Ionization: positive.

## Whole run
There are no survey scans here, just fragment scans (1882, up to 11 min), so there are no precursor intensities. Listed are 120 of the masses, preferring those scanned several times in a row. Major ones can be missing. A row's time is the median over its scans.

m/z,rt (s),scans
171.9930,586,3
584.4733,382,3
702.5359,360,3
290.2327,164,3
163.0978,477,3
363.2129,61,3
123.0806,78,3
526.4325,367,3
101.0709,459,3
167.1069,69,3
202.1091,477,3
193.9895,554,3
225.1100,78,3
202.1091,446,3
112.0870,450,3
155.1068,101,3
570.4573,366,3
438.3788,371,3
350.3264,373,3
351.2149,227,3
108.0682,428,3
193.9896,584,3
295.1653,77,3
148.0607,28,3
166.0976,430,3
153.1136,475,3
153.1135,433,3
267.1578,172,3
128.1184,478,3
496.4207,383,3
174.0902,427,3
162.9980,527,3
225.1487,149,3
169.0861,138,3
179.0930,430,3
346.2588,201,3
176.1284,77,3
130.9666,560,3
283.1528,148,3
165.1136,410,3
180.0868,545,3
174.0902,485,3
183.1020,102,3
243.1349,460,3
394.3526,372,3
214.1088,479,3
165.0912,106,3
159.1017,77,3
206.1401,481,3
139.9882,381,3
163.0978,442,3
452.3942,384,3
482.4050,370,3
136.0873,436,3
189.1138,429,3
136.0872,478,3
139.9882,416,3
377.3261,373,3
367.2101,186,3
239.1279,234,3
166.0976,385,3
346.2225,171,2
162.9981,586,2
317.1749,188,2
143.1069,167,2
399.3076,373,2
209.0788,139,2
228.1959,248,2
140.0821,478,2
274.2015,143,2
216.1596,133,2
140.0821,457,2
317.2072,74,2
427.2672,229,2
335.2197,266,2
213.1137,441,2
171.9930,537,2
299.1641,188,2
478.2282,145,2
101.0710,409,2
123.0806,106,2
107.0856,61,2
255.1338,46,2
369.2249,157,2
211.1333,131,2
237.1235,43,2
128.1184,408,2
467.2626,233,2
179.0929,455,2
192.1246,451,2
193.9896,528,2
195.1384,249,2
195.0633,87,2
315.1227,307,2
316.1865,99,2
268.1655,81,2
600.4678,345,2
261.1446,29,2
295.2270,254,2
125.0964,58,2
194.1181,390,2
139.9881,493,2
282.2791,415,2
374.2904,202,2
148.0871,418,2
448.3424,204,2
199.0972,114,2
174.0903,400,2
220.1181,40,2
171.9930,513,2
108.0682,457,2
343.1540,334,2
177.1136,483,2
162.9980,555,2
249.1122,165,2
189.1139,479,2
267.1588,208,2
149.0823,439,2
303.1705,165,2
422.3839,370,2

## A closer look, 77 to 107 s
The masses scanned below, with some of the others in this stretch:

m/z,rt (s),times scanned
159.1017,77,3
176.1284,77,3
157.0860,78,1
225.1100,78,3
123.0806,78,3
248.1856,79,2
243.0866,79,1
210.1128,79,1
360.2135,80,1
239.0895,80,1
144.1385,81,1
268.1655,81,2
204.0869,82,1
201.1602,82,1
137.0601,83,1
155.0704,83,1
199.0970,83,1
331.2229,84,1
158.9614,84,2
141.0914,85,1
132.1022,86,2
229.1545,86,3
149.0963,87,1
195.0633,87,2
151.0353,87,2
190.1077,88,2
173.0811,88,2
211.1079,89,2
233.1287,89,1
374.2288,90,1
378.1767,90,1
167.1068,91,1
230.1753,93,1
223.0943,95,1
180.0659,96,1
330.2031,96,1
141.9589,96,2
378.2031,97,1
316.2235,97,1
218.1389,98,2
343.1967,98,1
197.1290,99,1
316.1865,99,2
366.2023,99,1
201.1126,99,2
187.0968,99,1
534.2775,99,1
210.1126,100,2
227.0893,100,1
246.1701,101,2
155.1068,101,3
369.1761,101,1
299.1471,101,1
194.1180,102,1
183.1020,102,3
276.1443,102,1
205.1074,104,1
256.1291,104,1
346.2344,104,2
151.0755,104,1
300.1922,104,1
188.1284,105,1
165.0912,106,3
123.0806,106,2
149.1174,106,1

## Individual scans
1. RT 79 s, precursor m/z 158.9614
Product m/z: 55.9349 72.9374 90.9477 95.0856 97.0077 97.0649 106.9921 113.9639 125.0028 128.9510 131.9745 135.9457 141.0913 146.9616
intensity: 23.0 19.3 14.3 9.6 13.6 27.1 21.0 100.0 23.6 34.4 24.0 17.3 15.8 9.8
Likely salt cluster ion. Estimated probability 0.80.

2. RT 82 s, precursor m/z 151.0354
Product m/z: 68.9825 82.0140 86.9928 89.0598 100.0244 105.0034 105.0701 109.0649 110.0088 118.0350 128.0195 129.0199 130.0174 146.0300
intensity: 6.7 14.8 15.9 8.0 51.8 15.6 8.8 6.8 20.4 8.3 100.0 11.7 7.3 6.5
Likely magnesium adduct ion: MgC5H7N2O2+. Estimated probability 0.79.

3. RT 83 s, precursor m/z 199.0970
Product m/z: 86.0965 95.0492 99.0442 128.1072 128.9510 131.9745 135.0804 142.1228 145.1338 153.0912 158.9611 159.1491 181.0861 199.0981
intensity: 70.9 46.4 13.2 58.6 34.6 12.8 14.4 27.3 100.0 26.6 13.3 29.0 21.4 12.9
Precursor loses H2O to 181.0861, CH2O2 to 153.0912, CH2O2 + H2O to 135.0804. Small ions: 135.0804 C9H11O+, 99.0442 C5H7O2+, 95.0492 C6H7O+.

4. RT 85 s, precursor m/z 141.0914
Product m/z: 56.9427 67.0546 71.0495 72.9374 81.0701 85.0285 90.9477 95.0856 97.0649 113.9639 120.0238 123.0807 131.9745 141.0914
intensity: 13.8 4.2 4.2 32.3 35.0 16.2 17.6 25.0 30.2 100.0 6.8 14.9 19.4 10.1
Composition C8H13O2+; not identified further. Some main peaks are unassigned, so the spectrum may be mixed.

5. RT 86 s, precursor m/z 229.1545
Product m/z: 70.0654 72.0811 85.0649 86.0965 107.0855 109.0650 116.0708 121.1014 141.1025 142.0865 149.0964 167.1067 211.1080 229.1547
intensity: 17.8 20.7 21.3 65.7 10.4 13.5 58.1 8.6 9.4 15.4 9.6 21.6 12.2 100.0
Ion C11H21N2O3+, likely [M+H]+ of C11H20N2O3; structure open. Estimated probability 0.92.
Chance of each structure for C11H20N2O3 [M+H]+: 7% Leucylproline, CC(C)CC(N)C(=O)N1CCCC1C(=O)O | 3% H-Ile-Pro-OH, CCC(C)C(N)C(=O)N1CCCC1C(=O)O | 90% other
Annotated peaks: m/z 229.1547 C11H21N2O3+ precursor | m/z 167.1067 C10H15O2+ loss of CH6N2O | m/z 149.0964 C10H13O+ | m/z 142.0865 C7H12NO2+ loss of C4H9NO | m/z 141.1025 C7H13N2O+ loss of C4H8O2 | m/z 121.1014 C9H13+ loss of C2H8N2O3 | m/z 116.0708 C5H10NO2+ loss of C6H11NO | m/z 109.0650 C7H9O+ loss of C4H12N2O2 | m/z 107.0855 C8H11+ loss of C3H10N2O3 | m/z 86.0965 C5H12N+ loss of C6H9NO3 | m/z 85.0649 C5H9O+ loss of C6H12N2O2 | m/z 72.0811 C4H10N+ loss of C7H11NO3 | m/z 70.0654 C4H8N+ loss of C7H13NO3

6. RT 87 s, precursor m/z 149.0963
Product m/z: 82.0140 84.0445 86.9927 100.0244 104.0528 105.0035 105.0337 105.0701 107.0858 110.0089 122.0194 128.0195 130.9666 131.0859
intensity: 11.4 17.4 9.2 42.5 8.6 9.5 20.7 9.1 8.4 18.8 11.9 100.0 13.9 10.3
Ion formula probably C10H13O+. May be an in-source fragment. Some main peaks are unassigned, so the spectrum may be mixed.

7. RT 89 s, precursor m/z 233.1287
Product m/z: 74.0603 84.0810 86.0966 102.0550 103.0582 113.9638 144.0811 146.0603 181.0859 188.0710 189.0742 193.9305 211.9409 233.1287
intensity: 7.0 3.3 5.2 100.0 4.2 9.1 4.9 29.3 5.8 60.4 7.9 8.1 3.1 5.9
[M+H]+ of C13H16N2O2, probably 2-(dimethylamino)-3-(1H-indol-3-yl)propanoic acid, CN(C)C(Cc1c[nH]c2ccccc12)C(=O)O. Estimated probability 0.70. Likely class: Indoles and derivatives.
Chance of each structure for C13H16N2O2 [M+H]+: 70% 2-(dimethylamino)-3-(1H-indol-3-yl)propanoic acid, CN(C)C(Cc1c[nH]c2ccccc12)C(=O)O | 30% other
Annotated peaks: m/z 233.1287 C13H17N2O2+ precursor | m/z 188.0710 C11H10NO2+ loss of C2H7N | m/z 146.0603 C9H8NO+ loss of C4H9NO | m/z 144.0811 C10H10N+ loss of C3H7NO2 | m/z 102.0550 C4H8NO2+ (*C(C(=O)O)N(C)C) | m/z 86.0966 C5H12N+ loss of C8H5NO2 | m/z 74.0603 C3H8NO+ loss of C10H9NO

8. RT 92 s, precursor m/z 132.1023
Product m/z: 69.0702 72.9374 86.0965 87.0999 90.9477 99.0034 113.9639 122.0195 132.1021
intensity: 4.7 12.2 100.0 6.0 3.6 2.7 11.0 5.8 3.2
Ion C6H14NO2+, likely [M+H]+ of C6H13NO2; structure open. Estimated probability 0.99. Likely class: Carboxylic acids and derivatives.
Chance of each structure for C6H13NO2 [M+H]+: 23% Leucine, CC(C)CC(N)C(=O)O | 12% Isoleucine, CCC(C)C(N)C(=O)O | 5% Norleucine, CCCCC(N)C(=O)O | 60% other
Annotated peaks: m/z 132.1021 C6H14NO2+ precursor | m/z 86.0965 C5H12N+ loss of CH2O2 | m/z 69.0702 C5H9+ loss of CH5NO2

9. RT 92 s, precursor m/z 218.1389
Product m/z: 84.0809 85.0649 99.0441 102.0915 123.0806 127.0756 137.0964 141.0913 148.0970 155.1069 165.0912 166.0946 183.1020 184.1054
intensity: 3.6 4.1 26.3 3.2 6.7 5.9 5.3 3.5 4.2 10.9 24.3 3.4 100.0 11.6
Composition C10H20NO4+; not identified further. Estimated probability 1.00.
Annotated peaks: m/z 183.1020 C10H15O3+ loss of H2O + NH3 | m/z 165.0912 C10H13O2+ loss of 2 H2O + NH3 | m/z 155.1069 C9H15O2+ loss of CH5NO2 | m/z 137.0964 C9H13O+ | m/z 127.0756 C7H11O2+ loss of C3H9NO2 | m/z 123.0806 C8H11O+ | m/z 99.0441 C5H7O2+ loss of C5H13NO2 | m/z 85.0649 C5H9O+ loss of C5H11NO3

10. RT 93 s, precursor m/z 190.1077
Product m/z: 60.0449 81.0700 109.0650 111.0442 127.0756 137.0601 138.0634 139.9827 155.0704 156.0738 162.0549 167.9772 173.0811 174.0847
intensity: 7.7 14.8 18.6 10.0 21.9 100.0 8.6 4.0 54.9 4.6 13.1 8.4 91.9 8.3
Ion C8H16NO4+, likely [M+NH4]+ of C8H12O4; structure open. Estimated probability 0.95.
Annotated peaks: m/z 173.0811 C8H13O4+ loss of NH3 | m/z 155.0704 C8H11O3+ loss of H2O + NH3 | m/z 137.0601 C8H9O2+ loss of 2 H2O + NH3 | m/z 127.0756 C7H11O2+ loss of CH5NO2 | m/z 111.0442 C6H7O2+ | m/z 109.0650 C7H9O+ | m/z 81.0700 C6H9+ loss of C2H7NO4

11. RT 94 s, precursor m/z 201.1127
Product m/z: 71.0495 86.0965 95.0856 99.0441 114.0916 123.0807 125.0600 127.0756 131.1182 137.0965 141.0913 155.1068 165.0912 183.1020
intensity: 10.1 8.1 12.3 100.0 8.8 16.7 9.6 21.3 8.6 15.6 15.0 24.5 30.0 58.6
Composition C10H17O4+; not identified further. Estimated probability 1.00.
Annotated peaks: m/z 183.1020 C10H15O3+ loss of H2O | m/z 165.0912 C10H13O2+ loss of 2 H2O | m/z 155.1068 C9H15O2+ loss of CH2O2 | m/z 141.0913 C8H13O2+ loss of C2H4O2 | m/z 137.0965 C9H13O+ loss of CH2O2 + H2O | m/z 127.0756 C7H11O2+ loss of C3H6O2 | m/z 125.0600 C7H9O2+ loss of C3H8O2 | m/z 123.0807 C8H11O+ loss of C2H6O3 | m/z 99.0441 C5H7O2+ loss of C5H10O2 | m/z 95.0856 C7H11+ loss of C3H6O4 | m/z 71.0495 C4H7O+ loss of C6H10O3

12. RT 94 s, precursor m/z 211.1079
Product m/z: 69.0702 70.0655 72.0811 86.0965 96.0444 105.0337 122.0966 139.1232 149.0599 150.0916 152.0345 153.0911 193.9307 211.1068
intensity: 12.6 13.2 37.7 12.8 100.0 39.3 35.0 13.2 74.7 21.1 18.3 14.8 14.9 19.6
Ion C10H15N2O3+, likely [M+H]+ of C10H14N2O3; structure open. Estimated probability 0.72.
Chance of each structure for C10H14N2O3 [M+H]+: 13% NCCCCNC(=O)C=C1C=CC(=O)O1 (in silico) | 6% 3-methyl-2-(1H-pyrrole-2-carbonylamino)butanoic acid, CC(C)C(NC(=O)c1ccc[nH]1)C(=O)O | 3% CC1=CC(O)N(C2CC(C)C(=O)N2)C1=O | 78% other
Annotated peaks: m/z 211.1068 C10H15N2O3+ precursor | m/z 153.0911 C9H13O2+ loss of CH2N2O | m/z 152.0345 C7H6NO3+ loss of C3H9N | m/z 150.0916 C9H12NO+ loss of CH3NO2 | m/z 149.0599 C9H9O2+ loss of CH6N2O | m/z 139.1232 C8H15N2+ loss of C2O3 | m/z 122.0966 C8H12N+ loss of C2H3NO3 | m/z 105.0337 C7H5O+ loss of C3H10N2O2 | m/z 96.0444 C5H6NO+ loss of C5H9NO2 | m/z 86.0965 C5H12N+ loss of C5H3NO3 | m/z 72.0811 C4H10N+ loss of C6H5NO3 | m/z 70.0655 C4H8N+ loss of C6H7NO3 | m/z 69.0702 C5H9+ loss of C5H6N2O3

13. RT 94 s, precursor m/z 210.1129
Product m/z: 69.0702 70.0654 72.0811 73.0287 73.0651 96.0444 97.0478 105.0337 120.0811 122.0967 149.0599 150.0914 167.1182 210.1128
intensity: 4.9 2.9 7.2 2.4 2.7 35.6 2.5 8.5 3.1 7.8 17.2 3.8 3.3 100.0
Composition C11H16NO3+; not identified further. Estimated probability 0.99.
Chance of each structure for C11H15NO3 [M+H]+: 19% N,N-bis(2-hydroxyethyl)benzamide, O=C(c1ccccc1)N(CCO)CCO | 81% other
Annotated peaks: m/z 210.1128 C11H16NO3+ precursor | m/z 150.0914 C9H12NO+ loss of C2H4O2 | m/z 149.0599 C9H9O2+ loss of C2H7NO | m/z 122.0967 C8H12N+ loss of C3H4O3 | m/z 120.0811 C8H10N+ loss of C3H6O3 | m/z 105.0337 C7H5O+ loss of C4H11NO2 | m/z 96.0444 C5H6NO+ loss of C6H10O2 | m/z 73.0651 C4H9O+ loss of C7H7NO2 | m/z 73.0287 C3H5O2+ loss of C8H11NO | m/z 72.0811 C4H10N+ loss of C7H6O3 | m/z 70.0654 C4H8N+ loss of C7H8O3 | m/z 69.0702 C5H9+ loss of C6H7NO3

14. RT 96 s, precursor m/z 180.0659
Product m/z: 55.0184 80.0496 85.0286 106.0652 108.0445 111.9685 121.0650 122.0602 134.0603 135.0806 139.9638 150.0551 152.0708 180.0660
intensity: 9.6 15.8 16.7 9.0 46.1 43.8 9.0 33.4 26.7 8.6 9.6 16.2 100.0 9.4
Ion formula probably C9H10NO3+. Estimated probability 0.77.
Chance of each structure for C9H9NO3 [M+H]+: 22% CC1C(=O)OCc2ccc(C=O)n21 | 78% other
Annotated peaks: m/z 180.0660 C9H10NO3+ precursor | m/z 152.0708 C8H10NO2+ loss of CO | m/z 150.0551 C8H8NO2+ loss of CH2O | m/z 134.0603 C8H8NO+ loss of CH2O2 | m/z 122.0602 C7H8NO+ loss of C2H2O2 | m/z 121.0650 C8H9O+ loss of CHNO2 | m/z 108.0445 C6H6NO+ loss of C3H4O2 | m/z 106.0652 C7H8N+ loss of C2H2O3 | m/z 85.0286 C4H5O2+ loss of C5H5NO | m/z 80.0496 C5H6N+ loss of C4H4O3 | m/z 55.0184 C3H3O+ loss of C6H7NO2

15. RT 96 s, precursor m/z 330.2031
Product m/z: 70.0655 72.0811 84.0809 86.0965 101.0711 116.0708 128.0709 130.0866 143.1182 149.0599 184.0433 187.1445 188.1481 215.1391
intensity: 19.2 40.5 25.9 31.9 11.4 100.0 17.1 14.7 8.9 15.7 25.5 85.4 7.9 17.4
Ion C15H28N3O5+, likely [M+H]+ of C15H27N3O5; structure open. Estimated probability 0.95.
Chance of each structure for C15H27N3O5 [M+H]+: 17% Thr-Ile-Pro, CCC(C)C(NC(=O)C(N)C(C)O)C(=O)N1CCCC1C(=O)O | 9% Thr-Leu-Pro, CC(C)CC(NC(=O)C(N)C(C)O)C(=O)N1CCCC1C(=O)O | 74% other
Annotated peaks: m/z 215.1391 C10H19N2O3+ loss of C5H9NO2 | m/z 187.1445 C9H19N2O2+ loss of C6H9NO3 | m/z 149.0599 C9H9O2+ | m/z 143.1182 C7H15N2O+ loss of C8H13NO4 | m/z 130.0866 C6H12NO2+ | m/z 128.0709 C6H10NO2+ | m/z 116.0708 C5H10NO2+ | m/z 101.0711 C4H9N2O+ | m/z 86.0965 C5H12N+ | m/z 84.0809 C5H10N+ | m/z 72.0811 C4H10N+ | m/z 70.0655 C4H8N+

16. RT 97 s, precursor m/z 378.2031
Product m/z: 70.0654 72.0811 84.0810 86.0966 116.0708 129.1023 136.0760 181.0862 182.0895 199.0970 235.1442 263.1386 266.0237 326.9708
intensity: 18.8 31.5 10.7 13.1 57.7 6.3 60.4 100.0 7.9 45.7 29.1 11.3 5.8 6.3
[M+H]+ of C19H27N3O5; a weak lead is Tyr-Val-Pro, CC(C)C(NC(=O)C(N)Cc1ccc(O)cc1)C(=O)N1CCCC1C(=O)O or something close to it. Estimated probability 0.52. Likely class: Carboxylic acids and derivatives.
Annotated peaks: m/z 263.1386 C14H19N2O3+ loss of C5H9NO2 | m/z 235.1442 C13H19N2O2+ loss of C6H9NO3 | m/z 199.0970 C10H15O4+ loss of C9H13N3O | m/z 181.0862 C10H13O3+ loss of C9H15N3O2 | m/z 136.0760 C8H10NO+ | m/z 129.1023 C6H13N2O+ | m/z 116.0708 C5H10NO2+ | m/z 86.0966 C5H12N+ | m/z 84.0810 C5H10N+ | m/z 72.0811 C4H10N+ | m/z 70.0654 C4H8N+

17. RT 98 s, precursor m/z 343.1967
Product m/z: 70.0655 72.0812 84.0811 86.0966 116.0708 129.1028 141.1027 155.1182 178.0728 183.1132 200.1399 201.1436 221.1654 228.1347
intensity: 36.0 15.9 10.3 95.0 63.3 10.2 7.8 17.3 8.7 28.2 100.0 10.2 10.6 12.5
Ion C15H27N4O5+, likely [M+H]+ of C15H26N4O5; structure open. Estimated probability 0.98. Likely class: Carboxylic acids and derivatives.
Chance of each structure for C15H26N4O5 [M+H]+: 27% Asn-Ile-Pro, CCC(C)C(NC(=O)C(N)CC(N)=O)C(=O)N1CCCC1C(=O)O | 9% Asn-Leu-Pro, CC(C)CC(NC(=O)C(N)CC(N)=O)C(=O)N1CCCC1C(=O)O | 64% other
Annotated peaks: m/z 228.1347 C10H18N3O3+ loss of C5H9NO2 | m/z 221.1654 C13H21N2O+ loss of C2H6N2O4 | m/z 200.1399 C9H18N3O2+ loss of C6H9NO3 | m/z 183.1132 C9H15N2O2+ loss of C6H12N2O3 | m/z 155.1182 C8H15N2O+ loss of C7H12N2O4 | m/z 141.1027 C7H13N2O+ | m/z 129.1028 C6H13N2O+ | m/z 116.0708 C5H10NO2+ | m/z 86.0966 C5H12N+ | m/z 84.0811 C5H10N+ | m/z 72.0812 C4H10N+ | m/z 70.0655 C4H8N+

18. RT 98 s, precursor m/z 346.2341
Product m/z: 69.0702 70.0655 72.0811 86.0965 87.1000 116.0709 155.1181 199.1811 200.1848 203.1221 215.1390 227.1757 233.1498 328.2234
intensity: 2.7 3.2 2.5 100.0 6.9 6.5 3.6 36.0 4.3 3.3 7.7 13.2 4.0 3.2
[M+H]+ of C16H31N3O5; a weak lead is Leu-Leu-Thr, CC(C)CC(N)C(=O)NC(CC(C)C)C(=O)NC(C(=O)O)C(C)O or something close to it. Estimated probability 0.51. Likely class: Polypeptides.
Annotated peaks: m/z 233.1498 C10H21N2O4+ loss of C6H11NO | m/z 227.1757 C12H23N2O2+ loss of C4H9NO3 | m/z 215.1390 C10H19N2O3+ loss of C6H13NO2 | m/z 199.1811 C11H23N2O+ loss of C5H9NO4 | m/z 116.0709 C5H10NO2+ | m/z 86.0965 C5H12N+

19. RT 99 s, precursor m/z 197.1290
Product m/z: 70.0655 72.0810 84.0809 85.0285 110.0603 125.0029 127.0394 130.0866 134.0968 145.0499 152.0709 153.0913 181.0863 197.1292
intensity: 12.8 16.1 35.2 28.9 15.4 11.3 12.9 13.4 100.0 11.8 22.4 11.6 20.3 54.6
Candidate ion formulas, none certain: C10H17N2O2+ 0.63. Under C10H17N2O2+: peaks explained: 153.0913 C9H13O2+, 152.0709 C8H10NO2+, 134.0968 C9H12N+, 130.0866 C6H12NO2+, 110.0603 C6H8NO+, 85.0285 C4H5O2+, 84.0809 C5H10N+, 72.0810 C4H10N+, 70.0655 C4H8N+. Precursor loses C2H7N to 152.0709.

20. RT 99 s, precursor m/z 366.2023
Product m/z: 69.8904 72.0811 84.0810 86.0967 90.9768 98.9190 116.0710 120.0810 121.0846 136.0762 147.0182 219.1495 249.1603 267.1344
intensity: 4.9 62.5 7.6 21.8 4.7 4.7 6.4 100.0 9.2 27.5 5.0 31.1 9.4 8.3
Ion C18H28N3O5+, likely [M+H]+ of C18H27N3O5; structure open. Estimated probability 0.98. Likely class: Polypeptides.
Annotated peaks: m/z 267.1344 C13H19N2O4+ loss of C5H9NO | m/z 249.1603 C14H21N2O2+ loss of C4H7NO3 | m/z 219.1495 C13H19N2O+ loss of C5H9NO4 | m/z 136.0762 C8H10NO+ | m/z 120.0810 C8H10N+ | m/z 116.0710 C5H10NO2+ | m/z 86.0967 C5H12N+ | m/z 84.0810 C5H10N+ | m/z 72.0811 C4H10N+

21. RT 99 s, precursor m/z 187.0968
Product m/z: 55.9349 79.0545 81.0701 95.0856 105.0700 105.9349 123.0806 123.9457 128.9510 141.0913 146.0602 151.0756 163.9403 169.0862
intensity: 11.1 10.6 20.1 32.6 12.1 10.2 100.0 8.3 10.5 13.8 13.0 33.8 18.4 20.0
Ion C9H15O4+, likely [M+H]+ of C9H14O4; structure open. Estimated probability 0.81.
Annotated peaks: m/z 169.0862 C9H13O3+ loss of H2O | m/z 151.0756 C9H11O2+ loss of 2 H2O | m/z 141.0913 C8H13O2+ loss of CH2O2 | m/z 123.0806 C8H11O+ loss of CH2O2 + H2O | m/z 105.0700 C8H9+ | m/z 95.0856 C7H11+ loss of C2H4O4 | m/z 81.0701 C6H9+ loss of C3H6O4 | m/z 79.0545 C6H7+ loss of C3H8O4

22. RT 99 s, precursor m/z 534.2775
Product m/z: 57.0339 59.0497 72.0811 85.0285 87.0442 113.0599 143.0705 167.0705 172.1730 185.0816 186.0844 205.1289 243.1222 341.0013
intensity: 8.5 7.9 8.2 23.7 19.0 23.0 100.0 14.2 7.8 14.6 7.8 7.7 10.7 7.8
Ion formula probably C21H44NO14+. Estimated probability 0.66.
Annotated peaks: m/z 243.1222 C12H19O5+ | m/z 185.0816 C9H13O4+ | m/z 167.0705 C9H11O3+ | m/z 143.0705 C7H11O3+ | m/z 113.0599 C6H9O2+ | m/z 87.0442 C4H7O2+ | m/z 85.0285 C4H5O2+ | m/z 59.0497 C3H7O+ | m/z 57.0339 C3H5O+

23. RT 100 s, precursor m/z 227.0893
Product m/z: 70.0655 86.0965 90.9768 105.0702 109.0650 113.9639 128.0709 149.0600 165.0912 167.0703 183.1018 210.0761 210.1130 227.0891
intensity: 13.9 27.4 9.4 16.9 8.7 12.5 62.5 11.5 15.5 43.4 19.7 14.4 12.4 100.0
Small ions: 70.0655 C4H8N+. Possible markers: 70.0655 (proline immonium).

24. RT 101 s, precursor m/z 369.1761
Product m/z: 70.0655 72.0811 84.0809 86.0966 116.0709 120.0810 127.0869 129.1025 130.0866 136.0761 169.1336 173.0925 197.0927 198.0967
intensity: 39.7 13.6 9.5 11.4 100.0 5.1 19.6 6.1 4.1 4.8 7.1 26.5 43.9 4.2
Ion C16H25N4O6+, likely [M+H]+ of C16H24N4O6; structure open. Estimated probability 0.83.
Annotated peaks: m/z 197.0927 C9H13N2O3+ loss of C7H12N2O3 | m/z 173.0925 C7H13N2O3+ loss of C9H12N2O3 | m/z 169.1336 C9H17N2O+ | m/z 136.0761 C8H10NO+ | m/z 130.0866 C6H12NO2+ | m/z 129.1025 C6H13N2O+ | m/z 127.0869 C6H11N2O+ | m/z 120.0810 C8H10N+ | m/z 116.0709 C5H10NO2+ | m/z 86.0966 C5H12N+ | m/z 84.0809 C5H10N+ | m/z 72.0811 C4H10N+ | m/z 70.0655 C4H8N+

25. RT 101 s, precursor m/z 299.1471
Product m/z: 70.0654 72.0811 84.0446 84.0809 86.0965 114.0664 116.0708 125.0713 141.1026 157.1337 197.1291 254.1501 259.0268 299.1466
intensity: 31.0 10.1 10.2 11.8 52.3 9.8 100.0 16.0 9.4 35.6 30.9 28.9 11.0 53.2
Small ions: 157.1337 C8H17N2O+, 141.1026 C7H13N2O+, 125.0713 C6H9N2O+, 116.0708 C5H10NO2+, 114.0664 C4H8N3O+, 86.0965 C5H12N+, 84.0809 C5H10N+, 84.0446 C4H6NO+, 72.0811 C4H10N+, 70.0654 C4H8N+. Possible markers: 86.0965 (leucine or isoleucine immonium), 70.0654 (proline immonium).

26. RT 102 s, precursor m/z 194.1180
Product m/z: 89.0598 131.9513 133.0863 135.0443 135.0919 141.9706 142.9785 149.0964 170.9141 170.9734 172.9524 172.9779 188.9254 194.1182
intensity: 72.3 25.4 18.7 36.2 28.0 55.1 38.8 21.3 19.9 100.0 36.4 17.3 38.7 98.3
Composition C11H16NO2+; not identified further. A better scan would help confirm this. Some main peaks are unassigned, so the spectrum may be mixed.

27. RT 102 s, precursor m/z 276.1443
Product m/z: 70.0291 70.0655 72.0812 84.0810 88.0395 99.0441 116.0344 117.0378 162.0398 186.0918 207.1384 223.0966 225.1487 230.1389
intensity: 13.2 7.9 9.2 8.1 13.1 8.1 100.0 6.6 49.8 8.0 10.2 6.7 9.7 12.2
Ion C12H22NO6+, likely [M+H]+ of C12H21NO6; structure open. A better scan would help confirm this. Estimated probability 0.75.
Annotated peaks: m/z 230.1389 C11H20NO4+ loss of CH2O2 | m/z 223.0966 C12H15O4+ loss of 2 H2O + NH3 | m/z 186.0918 C12H12NO+ | m/z 162.0398 C5H8NO5+ loss of C7H14O | m/z 116.0344 C4H6NO3+ loss of C8H16O3 | m/z 99.0441 C5H7O2+ loss of C7H15NO4 | m/z 88.0395 C3H6NO2+ loss of C9H16O4 | m/z 84.0810 C5H10N+ loss of C7H12O6 | m/z 72.0812 C4H10N+ | m/z 70.0655 C4H8N+ | m/z 70.0291 C3H4NO+

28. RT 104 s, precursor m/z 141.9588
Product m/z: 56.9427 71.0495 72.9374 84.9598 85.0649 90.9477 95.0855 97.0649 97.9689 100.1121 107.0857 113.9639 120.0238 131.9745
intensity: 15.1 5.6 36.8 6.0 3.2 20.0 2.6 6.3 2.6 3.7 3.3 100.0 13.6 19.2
Likely inorganic or metal-containing ion. Estimated probability 0.80.

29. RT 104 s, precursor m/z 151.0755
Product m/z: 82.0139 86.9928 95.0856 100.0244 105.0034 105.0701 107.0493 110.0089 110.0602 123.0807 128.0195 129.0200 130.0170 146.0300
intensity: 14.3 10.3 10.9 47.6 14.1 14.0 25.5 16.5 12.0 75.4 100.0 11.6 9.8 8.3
Composition C9H11O2+; not identified further. Some main peaks are unassigned, so the spectrum may be mixed.

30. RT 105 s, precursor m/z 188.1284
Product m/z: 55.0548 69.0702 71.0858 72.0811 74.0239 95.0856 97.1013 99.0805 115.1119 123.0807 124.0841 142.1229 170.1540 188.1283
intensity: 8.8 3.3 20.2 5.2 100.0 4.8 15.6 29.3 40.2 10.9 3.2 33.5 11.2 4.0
[M+H]+ of C9H17NO3, probably 2-amino-4-oxononanoic acid, CCCCCC(=O)CC(N)C(=O)O. Estimated probability 0.70.
Chance of each structure for C9H17NO3 [M+H]+: 70% 2-amino-4-oxononanoic acid, CCCCCC(=O)CC(N)C(=O)O | 30% other
Annotated peaks: m/z 188.1283 C9H18NO3+ precursor | m/z 142.1229 C8H16NO+ loss of CH2O2 | m/z 123.0807 C8H11O+ | m/z 115.1119 C7H15O+ (*CC(=O)CCCCC) | m/z 99.0805 C6H11O+ (*C(=O)CCCCC) | m/z 97.1013 C7H13+ loss of C2H5NO3 | m/z 95.0856 C7H11+ loss of C2H7NO3 | m/z 74.0239 C2H4NO2+ loss of C7H14O | m/z 72.0811 C4H10N+ loss of C5H8O3 | m/z 71.0858 C5H11+ (*CCCCC) | m/z 55.0548 C4H7+ loss of C5H11NO3

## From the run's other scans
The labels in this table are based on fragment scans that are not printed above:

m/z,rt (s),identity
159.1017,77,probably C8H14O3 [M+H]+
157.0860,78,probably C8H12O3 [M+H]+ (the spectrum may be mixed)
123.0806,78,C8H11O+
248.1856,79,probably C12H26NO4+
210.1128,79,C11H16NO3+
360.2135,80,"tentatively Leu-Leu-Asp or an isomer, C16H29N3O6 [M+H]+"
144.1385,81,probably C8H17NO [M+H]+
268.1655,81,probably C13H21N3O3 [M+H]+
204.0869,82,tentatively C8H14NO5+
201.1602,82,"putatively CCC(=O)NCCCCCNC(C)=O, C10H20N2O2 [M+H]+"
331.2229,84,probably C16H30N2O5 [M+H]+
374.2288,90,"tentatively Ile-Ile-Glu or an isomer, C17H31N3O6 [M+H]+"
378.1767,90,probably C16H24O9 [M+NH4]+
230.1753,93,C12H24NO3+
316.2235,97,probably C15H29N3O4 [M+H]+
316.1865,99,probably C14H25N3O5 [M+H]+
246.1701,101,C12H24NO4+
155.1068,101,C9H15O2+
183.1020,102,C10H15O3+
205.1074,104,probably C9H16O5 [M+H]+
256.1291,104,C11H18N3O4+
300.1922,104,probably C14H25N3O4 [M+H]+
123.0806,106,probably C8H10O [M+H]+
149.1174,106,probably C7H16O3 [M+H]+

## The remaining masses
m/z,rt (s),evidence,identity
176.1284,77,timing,probably [M+NH4]+ of the molecule that gives 159.1017 (C8H14O3)
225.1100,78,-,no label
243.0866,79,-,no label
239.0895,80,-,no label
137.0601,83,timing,probably [M+H-2H2O]+ of the molecule that gives 190.1077 (C8H12O4)
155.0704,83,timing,probably [M+H-H2O]+ of the molecule that gives 190.1077 (C8H12O4)
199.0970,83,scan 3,no label
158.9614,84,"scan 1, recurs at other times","probably a salt cluster ion (perhaps background, or a peak's tail)"
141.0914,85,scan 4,probably C8H13O2+ (the spectrum may be mixed)
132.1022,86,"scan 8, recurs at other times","probably C6H13NO2 [M+H]+ (perhaps background, or a peak's tail)"
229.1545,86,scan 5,probably C11H20N2O3 [M+H]+
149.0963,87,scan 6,tentatively C10H13O+ (the spectrum may be mixed)
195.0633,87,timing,probably [M+Na]+ of the molecule that gives 190.1077 (C8H12O4)
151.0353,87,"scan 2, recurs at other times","probably a magnesium adduct ion (perhaps background, or a peak's tail)"
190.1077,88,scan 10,probably C8H12O4 [M+NH4]+
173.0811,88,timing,probably [M+H]+ of the molecule that gives 190.1077 (C8H12O4)
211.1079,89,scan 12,probably C10H14N2O3 [M+H]+
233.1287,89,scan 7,"likely 2-(dimethylamino)-3-(1H-indol-3-yl)propanoic acid, C13H16N2O2 [M+H]+"
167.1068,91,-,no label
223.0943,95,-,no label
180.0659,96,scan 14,tentatively C9H10NO3+
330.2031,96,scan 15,probably C15H27N3O5 [M+H]+
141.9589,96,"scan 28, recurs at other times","probably an inorganic or metal-containing ion (perhaps background, or a peak's tail)"
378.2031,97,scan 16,"tentatively Tyr-Val-Pro or an isomer, C19H27N3O5 [M+H]+"
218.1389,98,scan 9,C10H20NO4+
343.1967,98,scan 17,probably C15H26N4O5 [M+H]+
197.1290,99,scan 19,no label
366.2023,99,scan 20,probably C18H27N3O5 [M+H]+
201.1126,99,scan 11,C10H17O4+
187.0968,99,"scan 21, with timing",probably [M+H-H2O]+ of the molecule that gives 205.1074 (C9H16O5)
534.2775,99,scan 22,tentatively C21H44NO14+
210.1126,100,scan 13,C11H16NO3+
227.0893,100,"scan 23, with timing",probably [M+Na]+ of the molecule that gives 205.1074 (C9H16O5)
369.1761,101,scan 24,probably C16H24N4O6 [M+H]+
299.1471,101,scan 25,no label
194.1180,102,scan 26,probably C11H16NO2+ (the spectrum may be mixed)
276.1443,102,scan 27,probably C12H21NO6 [M+H]+
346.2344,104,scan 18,"tentatively Leu-Leu-Thr or an isomer, C16H31N3O5 [M+H]+"
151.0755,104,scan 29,probably C9H11O2+ (the spectrum may be mixed)
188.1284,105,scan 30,"likely 2-amino-4-oxononanoic acid, C9H17NO3 [M+H]+"
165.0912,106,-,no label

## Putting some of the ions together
- At 77 s, 2 masses probably come from one molecule, C8H14O3: 159.1017 [M+H]+ and 176.1284 [M+NH4]+.
- At 88 s, 5 masses probably come from one molecule, C8H12O4: 190.1077 [M+NH4]+, 173.0811 [M+H]+, 195.0633 [M+Na]+, 155.0704 [M+H-H2O]+ and 137.0601 [M+H-2H2O]+.
- At 104 s, 3 masses probably come from one molecule, C9H16O5: 205.1074 [M+H]+, 227.0893 [M+Na]+ and 187.0968 [M+H-H2O]+.